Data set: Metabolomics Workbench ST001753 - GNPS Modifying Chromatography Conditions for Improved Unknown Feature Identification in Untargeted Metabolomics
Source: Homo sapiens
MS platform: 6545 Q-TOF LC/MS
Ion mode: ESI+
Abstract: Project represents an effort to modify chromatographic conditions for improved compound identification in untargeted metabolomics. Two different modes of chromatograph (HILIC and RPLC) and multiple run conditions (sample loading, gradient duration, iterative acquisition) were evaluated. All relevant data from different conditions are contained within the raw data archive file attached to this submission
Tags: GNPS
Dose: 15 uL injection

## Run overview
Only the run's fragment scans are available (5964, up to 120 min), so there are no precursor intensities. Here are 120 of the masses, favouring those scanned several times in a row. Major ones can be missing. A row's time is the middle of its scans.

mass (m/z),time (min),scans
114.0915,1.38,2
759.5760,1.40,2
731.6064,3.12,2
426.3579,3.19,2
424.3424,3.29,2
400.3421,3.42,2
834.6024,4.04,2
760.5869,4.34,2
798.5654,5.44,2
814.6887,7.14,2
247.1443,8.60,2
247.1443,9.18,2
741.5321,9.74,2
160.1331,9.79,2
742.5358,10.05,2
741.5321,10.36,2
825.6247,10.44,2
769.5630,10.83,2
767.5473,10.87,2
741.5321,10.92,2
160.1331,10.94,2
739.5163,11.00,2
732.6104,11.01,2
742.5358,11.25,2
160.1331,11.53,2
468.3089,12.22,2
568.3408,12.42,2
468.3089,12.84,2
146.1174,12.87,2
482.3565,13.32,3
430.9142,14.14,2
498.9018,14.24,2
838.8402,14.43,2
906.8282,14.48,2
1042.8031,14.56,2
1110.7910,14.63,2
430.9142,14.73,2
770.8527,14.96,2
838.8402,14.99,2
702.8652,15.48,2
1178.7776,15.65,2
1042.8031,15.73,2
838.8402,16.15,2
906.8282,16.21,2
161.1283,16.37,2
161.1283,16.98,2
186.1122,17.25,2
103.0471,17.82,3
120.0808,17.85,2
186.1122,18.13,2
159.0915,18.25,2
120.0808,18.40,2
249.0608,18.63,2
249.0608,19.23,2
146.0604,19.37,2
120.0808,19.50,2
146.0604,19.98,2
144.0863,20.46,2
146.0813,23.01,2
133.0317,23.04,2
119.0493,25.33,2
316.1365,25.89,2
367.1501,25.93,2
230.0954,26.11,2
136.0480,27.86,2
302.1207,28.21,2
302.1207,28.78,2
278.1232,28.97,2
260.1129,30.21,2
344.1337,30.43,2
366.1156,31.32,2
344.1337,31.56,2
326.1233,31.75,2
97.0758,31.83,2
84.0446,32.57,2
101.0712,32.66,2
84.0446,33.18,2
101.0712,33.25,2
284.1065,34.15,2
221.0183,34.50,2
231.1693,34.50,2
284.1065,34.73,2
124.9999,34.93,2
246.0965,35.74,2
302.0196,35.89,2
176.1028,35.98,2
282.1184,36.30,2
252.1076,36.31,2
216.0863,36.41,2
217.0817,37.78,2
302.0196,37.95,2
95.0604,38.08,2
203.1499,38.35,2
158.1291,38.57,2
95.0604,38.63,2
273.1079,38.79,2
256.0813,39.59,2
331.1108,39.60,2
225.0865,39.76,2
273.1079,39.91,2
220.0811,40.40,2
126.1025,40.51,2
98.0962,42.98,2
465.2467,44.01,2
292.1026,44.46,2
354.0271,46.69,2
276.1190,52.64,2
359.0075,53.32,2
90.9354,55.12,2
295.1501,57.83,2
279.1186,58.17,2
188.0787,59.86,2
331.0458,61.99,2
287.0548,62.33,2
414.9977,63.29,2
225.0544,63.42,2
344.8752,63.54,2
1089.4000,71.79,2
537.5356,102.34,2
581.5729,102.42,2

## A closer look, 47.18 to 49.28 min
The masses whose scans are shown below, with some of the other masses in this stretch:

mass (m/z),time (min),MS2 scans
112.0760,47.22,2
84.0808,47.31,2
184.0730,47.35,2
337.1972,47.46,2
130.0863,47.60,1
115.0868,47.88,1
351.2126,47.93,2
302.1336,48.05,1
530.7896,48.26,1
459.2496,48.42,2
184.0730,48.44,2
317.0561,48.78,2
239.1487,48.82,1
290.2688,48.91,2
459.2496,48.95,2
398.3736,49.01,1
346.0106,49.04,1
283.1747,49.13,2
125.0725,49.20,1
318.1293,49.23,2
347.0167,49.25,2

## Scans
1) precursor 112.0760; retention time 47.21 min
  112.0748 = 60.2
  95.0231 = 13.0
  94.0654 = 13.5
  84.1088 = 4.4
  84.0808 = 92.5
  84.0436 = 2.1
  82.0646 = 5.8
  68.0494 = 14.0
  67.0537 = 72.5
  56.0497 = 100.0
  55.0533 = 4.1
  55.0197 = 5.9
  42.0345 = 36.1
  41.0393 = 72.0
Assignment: Ion formula C6H10NO+; adduct and structure open. Confidence 1.00.
Annotated peaks:
  41.0393 = C3H5+
  42.0345 = C2H4N+
  55.0533 = C4H7+
  56.0497 = C3H6N+
  67.0537 = C5H7+
  68.0494 = C4H6N+
  82.0646 = C5H8N+
  84.0808 = C5H10N+
  94.0654 = C6H8N+
  112.0748 = C6H10NO+ (precursor)

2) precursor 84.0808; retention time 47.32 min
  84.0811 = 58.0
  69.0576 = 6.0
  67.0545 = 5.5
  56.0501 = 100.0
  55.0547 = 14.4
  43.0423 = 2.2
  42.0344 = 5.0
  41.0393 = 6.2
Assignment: Ion C5H10N+, likely [M+H]+ of C5H9N; structure open. Confidence 0.79.
Annotated peaks:
  41.0393 = C3H5+
  42.0344 = C2H4N+
  55.0547 = C4H7+
  56.0501 = C3H6N+
  67.0545 = C5H7+
  84.0811 = C5H10N+ (precursor)

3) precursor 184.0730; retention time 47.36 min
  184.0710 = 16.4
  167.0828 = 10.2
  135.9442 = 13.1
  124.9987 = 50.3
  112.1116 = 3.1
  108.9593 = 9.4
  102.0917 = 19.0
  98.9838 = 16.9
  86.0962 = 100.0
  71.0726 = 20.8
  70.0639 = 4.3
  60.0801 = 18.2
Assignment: Ion formula C5H15NO4P+; adduct and structure open. Confidence 1.00.
Annotated peaks:
  60.0801 = C3H10N+
  86.0962 = C5H12N+
  98.9838 = H4O4P+
  102.0917 = C5H12NO+
  184.0710 = C5H15NO4P+ (precursor)
Structure candidates for C5H14NO4P [M]+, most likely first:
  Phosphocholine, C[N+](C)(C)CCOP(=O)([O-])O, p=47%
  other, p=53%

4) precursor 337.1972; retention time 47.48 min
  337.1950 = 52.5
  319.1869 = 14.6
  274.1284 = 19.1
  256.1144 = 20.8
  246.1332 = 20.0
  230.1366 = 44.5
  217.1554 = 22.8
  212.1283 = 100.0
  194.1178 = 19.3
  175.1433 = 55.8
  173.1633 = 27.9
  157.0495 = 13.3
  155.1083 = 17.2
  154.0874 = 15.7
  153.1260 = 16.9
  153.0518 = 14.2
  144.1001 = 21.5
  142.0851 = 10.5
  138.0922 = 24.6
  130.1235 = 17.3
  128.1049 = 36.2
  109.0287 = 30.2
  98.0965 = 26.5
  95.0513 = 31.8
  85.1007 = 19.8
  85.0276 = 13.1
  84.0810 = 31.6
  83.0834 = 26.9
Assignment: Precursor loses H2O to 319.1869, C3H9NO2 to 246.1332, C6H10O5 to 175.1433. Small ions: 109.0287 C6H5O2+, 98.0965 C6H12N+, 85.1007 C6H13+, 85.0276 C4H5O2+, 84.0810 C5H10N+. No formula scored well. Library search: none.

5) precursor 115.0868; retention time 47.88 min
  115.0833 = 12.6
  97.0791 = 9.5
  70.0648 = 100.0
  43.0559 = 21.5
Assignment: Ion formula C5H11N2O+; adduct and structure open. Confidence 1.00.
Annotated peaks:
  70.0648 = C4H8N+
Structure candidates, most likely first:
  3-aminopiperidin-2-one, NC1CCCNC1=O as [M+H]+, p=22%
  Ornithine, NCCCC(N)C(=O)O as [M+H-H2O]+, p=16%
  prolinamide, NC(=O)C1CCCN1 as [M+H]+, p=4%
  other, p=58%

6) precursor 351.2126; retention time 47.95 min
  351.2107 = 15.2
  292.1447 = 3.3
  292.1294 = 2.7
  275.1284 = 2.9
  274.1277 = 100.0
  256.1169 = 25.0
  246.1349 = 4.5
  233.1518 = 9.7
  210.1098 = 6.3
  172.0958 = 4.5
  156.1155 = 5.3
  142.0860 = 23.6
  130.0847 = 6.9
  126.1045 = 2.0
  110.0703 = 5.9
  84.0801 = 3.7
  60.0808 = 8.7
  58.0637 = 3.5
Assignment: Small ions: 110.0703 C5H8N3+, 60.0808 C3H10N+. Candidate ion formulas, none certain: C15H31N2O7+, score 0.23. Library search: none.

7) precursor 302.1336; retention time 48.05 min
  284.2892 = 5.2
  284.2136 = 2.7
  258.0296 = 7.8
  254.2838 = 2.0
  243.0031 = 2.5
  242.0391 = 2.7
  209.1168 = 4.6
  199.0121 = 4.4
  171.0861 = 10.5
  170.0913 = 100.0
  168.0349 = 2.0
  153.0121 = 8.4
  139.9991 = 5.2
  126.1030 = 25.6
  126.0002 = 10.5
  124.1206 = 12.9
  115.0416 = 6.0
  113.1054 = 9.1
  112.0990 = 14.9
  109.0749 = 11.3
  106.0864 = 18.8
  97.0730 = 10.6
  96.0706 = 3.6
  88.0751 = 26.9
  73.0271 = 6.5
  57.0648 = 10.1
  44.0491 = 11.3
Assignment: Ion formula probably C12H20N3O6+. This scan alone may not settle the call. Confidence 0.69.
Annotated peaks:
  44.0491 = C2H6N+
  88.0751 = C4H10NO+
  106.0864 = C4H12NO2+
  126.1030 = C6H12N3+
  170.0913 = C7H12N3O2+
Structure candidates, most likely first:
  C[n+]1cc(CC(N)C(=O)O)n(C2OC(CO)C(O)C2O)c1 as [M]+, p=9%
  Cn1cncc1CC(NC1OC(CO)C(O)C1O)C(=O)O as [M+H]+ (in silico), p=7%
  other, p=84%

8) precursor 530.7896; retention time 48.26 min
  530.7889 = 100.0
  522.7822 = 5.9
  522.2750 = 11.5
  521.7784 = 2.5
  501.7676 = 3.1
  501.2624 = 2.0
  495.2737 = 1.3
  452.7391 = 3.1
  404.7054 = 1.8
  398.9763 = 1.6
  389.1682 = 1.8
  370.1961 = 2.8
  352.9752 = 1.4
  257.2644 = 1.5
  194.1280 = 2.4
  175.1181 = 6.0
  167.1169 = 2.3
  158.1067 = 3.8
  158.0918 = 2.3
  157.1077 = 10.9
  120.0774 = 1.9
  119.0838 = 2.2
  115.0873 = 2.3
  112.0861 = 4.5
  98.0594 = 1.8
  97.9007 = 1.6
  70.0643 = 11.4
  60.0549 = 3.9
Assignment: Small ions: 158.0918 C6H12N3O2+, 157.1077 C6H13N4O+, 115.0873 C5H11N2O+, 112.0861 C5H10N3+, 70.0643 C4H8N+. No formula scored well. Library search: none.

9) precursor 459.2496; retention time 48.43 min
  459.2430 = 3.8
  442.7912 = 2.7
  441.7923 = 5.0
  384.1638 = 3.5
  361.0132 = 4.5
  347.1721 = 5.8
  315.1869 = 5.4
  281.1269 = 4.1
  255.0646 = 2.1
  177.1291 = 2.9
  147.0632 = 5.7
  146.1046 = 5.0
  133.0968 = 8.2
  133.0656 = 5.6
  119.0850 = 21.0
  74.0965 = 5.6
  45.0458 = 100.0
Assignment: Small ions: 133.0968 C5H13N2O2+, 119.0850 C9H11+, 74.0965 C4H12N+. No formula scored well. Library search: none.

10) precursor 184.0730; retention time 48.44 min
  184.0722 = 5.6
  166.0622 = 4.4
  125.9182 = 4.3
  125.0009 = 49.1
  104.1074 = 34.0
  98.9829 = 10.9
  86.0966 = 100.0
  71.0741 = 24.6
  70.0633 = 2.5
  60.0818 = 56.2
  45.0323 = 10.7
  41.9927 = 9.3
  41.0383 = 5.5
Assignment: Ion formula C5H15NO4P+; adduct and structure open. This scan alone may not settle the call.

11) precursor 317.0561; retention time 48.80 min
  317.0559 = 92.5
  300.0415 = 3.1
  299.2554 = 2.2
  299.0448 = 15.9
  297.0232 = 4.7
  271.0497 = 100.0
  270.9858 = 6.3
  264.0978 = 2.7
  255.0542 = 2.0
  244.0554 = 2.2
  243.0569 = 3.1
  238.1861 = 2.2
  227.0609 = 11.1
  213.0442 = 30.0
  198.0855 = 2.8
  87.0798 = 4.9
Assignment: Ion formula probably C13H12F3N2O2S+. This scan alone may not settle the call. Confidence 0.56.
Annotated peaks:
  87.0798 = C5H11O+
  227.0609 = C13H8FN2O+
  271.0497 = C12H10F3N2S+
  299.0448 = C13H10F3N2OS+
  317.0559 = C13H12F3N2O2S+ (precursor)
Structure candidates for C13H11F3N2O2S [M+H]+, most likely first:
  CC(C(=O)O)c1ccc(Nc2nc(C(F)(F)F)cs2)cc1, p=22%
  other, p=78%

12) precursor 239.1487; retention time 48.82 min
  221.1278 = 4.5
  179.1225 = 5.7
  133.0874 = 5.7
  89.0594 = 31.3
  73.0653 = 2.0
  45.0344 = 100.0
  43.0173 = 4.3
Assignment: Likely pentaethylene glycol, OCCOCCOCCOCCOCCO (C10H22O6, [M+H]+). This scan alone may not settle the call. Confidence 0.75.
Annotated peaks:
  43.0173 = C2H3O+
  45.0344 = C2H5O+
  89.0594 = C4H9O2+
Structure candidates for C10H22O6 [M+H]+, most likely first:
  pentaethylene glycol, OCCOCCOCCOCCOCCO, p=75%
  other, p=25%

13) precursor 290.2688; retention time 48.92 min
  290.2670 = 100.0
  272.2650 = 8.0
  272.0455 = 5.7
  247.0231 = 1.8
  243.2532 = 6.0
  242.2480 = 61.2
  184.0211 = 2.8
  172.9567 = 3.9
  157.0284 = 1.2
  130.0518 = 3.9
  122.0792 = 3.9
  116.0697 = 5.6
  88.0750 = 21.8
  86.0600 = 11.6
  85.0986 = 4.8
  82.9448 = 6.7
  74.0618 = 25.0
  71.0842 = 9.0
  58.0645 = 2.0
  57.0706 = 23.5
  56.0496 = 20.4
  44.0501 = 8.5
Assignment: [M+H]+ of C16H35NO3; a weak lead is N,N-bis(2-hydroxyethyl)dodecan-1-amine oxide, CCCCCCCCCCCC[N+]([O-])(CCO)CCO or something close to it. Confidence 0.52.
Annotated peaks:
  44.0501 = C2H6N+
  56.0496 = C3H6N+
  57.0706 = C4H9+
  86.0600 = C4H8NO+
  88.0750 = C4H10NO+
  116.0697 = C5H10NO2+
  242.2480 = C15H32NO+
  290.2670 = C16H36NO3+ (precursor)

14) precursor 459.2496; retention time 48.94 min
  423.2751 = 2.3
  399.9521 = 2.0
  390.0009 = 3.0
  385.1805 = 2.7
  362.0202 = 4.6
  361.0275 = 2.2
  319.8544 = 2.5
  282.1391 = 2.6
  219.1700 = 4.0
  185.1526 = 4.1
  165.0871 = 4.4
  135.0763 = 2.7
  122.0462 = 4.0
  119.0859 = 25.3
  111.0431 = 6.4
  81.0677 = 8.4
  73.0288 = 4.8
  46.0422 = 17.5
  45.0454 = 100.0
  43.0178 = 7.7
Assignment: Small ions: 119.0859 C9H11+, 43.0178 C2H3O+. Candidate ion formulas, none certain: C25H35N2O6+, score 0.33. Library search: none.

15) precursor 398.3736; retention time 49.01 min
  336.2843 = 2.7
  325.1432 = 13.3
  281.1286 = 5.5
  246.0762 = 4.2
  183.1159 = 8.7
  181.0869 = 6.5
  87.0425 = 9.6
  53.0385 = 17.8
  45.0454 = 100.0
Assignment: Small ions: 53.0385 C4H5+. Candidate ion formulas, none certain: C23H48N3O2+, score 0.42. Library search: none.

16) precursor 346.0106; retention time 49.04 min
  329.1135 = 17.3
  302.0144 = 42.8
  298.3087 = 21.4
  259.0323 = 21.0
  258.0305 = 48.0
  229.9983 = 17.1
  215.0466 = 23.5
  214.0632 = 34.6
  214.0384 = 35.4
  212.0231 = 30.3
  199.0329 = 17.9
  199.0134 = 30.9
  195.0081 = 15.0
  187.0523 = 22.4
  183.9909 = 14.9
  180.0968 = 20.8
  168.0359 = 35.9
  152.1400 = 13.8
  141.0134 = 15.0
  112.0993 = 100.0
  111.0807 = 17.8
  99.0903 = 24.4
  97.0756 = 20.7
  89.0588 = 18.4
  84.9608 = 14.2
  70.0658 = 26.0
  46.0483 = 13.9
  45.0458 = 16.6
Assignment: Small ions: 111.0807 C7H11O+, 97.0756 C5H9N2+, 89.0588 C4H9O2+, 70.0658 C4H8N+. No formula scored well. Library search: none.

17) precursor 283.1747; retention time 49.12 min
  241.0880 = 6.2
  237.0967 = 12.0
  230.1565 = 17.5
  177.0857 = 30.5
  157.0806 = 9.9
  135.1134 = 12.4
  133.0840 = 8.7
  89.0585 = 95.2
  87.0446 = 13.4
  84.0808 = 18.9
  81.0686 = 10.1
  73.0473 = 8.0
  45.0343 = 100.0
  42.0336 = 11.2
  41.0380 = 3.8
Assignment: Small ions: 87.0446 C4H7O2+, 84.0808 C5H10N+, 45.0343 C2H5O+, 42.0336 C2H4N+. No formula scored well. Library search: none.

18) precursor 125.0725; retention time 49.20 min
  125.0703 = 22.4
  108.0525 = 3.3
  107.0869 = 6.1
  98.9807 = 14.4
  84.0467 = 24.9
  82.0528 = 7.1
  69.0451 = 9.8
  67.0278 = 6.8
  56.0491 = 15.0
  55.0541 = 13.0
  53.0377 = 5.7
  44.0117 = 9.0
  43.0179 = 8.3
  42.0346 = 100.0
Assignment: Ion C6H9N2O+, likely [M+H]+ of C6H8N2O; structure open. Confidence 0.83.
Annotated peaks:
  42.0346 = C2H4N+
  43.0179 = C2H3O+
  53.0377 = C4H5+
  55.0541 = C4H7+
  56.0491 = C3H6N+
  69.0451 = C3H5N2+
  125.0703 = C6H9N2O+ (precursor)

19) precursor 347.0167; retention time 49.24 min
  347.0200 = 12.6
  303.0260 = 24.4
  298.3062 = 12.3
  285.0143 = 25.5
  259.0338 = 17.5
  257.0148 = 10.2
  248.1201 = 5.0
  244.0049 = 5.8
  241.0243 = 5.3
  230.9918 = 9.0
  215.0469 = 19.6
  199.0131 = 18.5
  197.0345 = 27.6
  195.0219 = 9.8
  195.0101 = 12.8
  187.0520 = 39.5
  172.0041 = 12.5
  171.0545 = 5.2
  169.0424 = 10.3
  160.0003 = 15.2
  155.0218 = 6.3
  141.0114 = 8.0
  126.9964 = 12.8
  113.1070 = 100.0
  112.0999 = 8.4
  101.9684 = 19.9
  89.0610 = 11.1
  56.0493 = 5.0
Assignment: Precursor loses CO2 to 303.0260. Small ions: 113.1070 C6H13N2+, 56.0493 C3H6N+. No formula scored well. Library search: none.

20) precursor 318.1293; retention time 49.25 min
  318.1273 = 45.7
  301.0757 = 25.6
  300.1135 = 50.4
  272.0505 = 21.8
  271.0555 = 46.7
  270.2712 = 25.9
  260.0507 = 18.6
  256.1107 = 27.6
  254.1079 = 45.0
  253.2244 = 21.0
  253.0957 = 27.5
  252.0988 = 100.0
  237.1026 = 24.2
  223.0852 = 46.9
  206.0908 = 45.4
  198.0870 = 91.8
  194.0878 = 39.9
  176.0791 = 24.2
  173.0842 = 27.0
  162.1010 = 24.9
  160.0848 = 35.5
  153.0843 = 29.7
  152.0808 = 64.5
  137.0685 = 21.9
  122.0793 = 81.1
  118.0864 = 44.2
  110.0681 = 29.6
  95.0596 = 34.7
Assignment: Ion formula probably C12H20N3O7+. This scan alone may not settle the call.

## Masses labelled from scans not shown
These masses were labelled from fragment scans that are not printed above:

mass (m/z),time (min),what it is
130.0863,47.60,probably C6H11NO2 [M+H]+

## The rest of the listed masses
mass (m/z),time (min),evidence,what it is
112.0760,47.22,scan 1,C6H10NO+
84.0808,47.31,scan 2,probably C5H9N [M+H]+
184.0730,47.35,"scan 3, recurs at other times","C5H15NO4P+ (perhaps background, or a peak's tail)"
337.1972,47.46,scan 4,no label
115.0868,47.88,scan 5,C5H11N2O+
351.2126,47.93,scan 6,no label
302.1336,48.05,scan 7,tentatively C12H20N3O6+
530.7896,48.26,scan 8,no label
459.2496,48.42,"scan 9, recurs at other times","no label (perhaps background, or a peak's tail)"
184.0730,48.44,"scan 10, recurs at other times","probably C5H15NO4P+ (perhaps background, or a peak's tail)"
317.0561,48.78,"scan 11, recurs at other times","tentatively C13H12F3N2O2S+ (perhaps background, or a peak's tail)"
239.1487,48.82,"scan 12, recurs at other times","likely pentaethylene glycol, C10H22O6 [M+H]+, usually a lab contaminant (perhaps background, or a peak's tail)"
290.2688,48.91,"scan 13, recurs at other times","tentatively N,N-bis(2-hydroxyethyl)dodecan-1-amine oxide or an isomer, C16H35NO3 [M+H]+, usually a lab contaminant (perhaps background, or a peak's tail)"
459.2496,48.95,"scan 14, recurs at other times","no label (perhaps background, or a peak's tail)"
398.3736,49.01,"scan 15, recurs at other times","no label (perhaps background, or a peak's tail)"
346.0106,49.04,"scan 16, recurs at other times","no label (perhaps background, or a peak's tail)"
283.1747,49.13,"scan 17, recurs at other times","no label (perhaps background, or a peak's tail)"
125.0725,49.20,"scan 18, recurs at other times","probably C6H8N2O [M+H]+ (perhaps background, or a peak's tail)"
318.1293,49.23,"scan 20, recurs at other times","tentatively C12H20N3O7+ (perhaps background, or a peak's tail)"
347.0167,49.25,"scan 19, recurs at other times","no label (perhaps background, or a peak's tail)"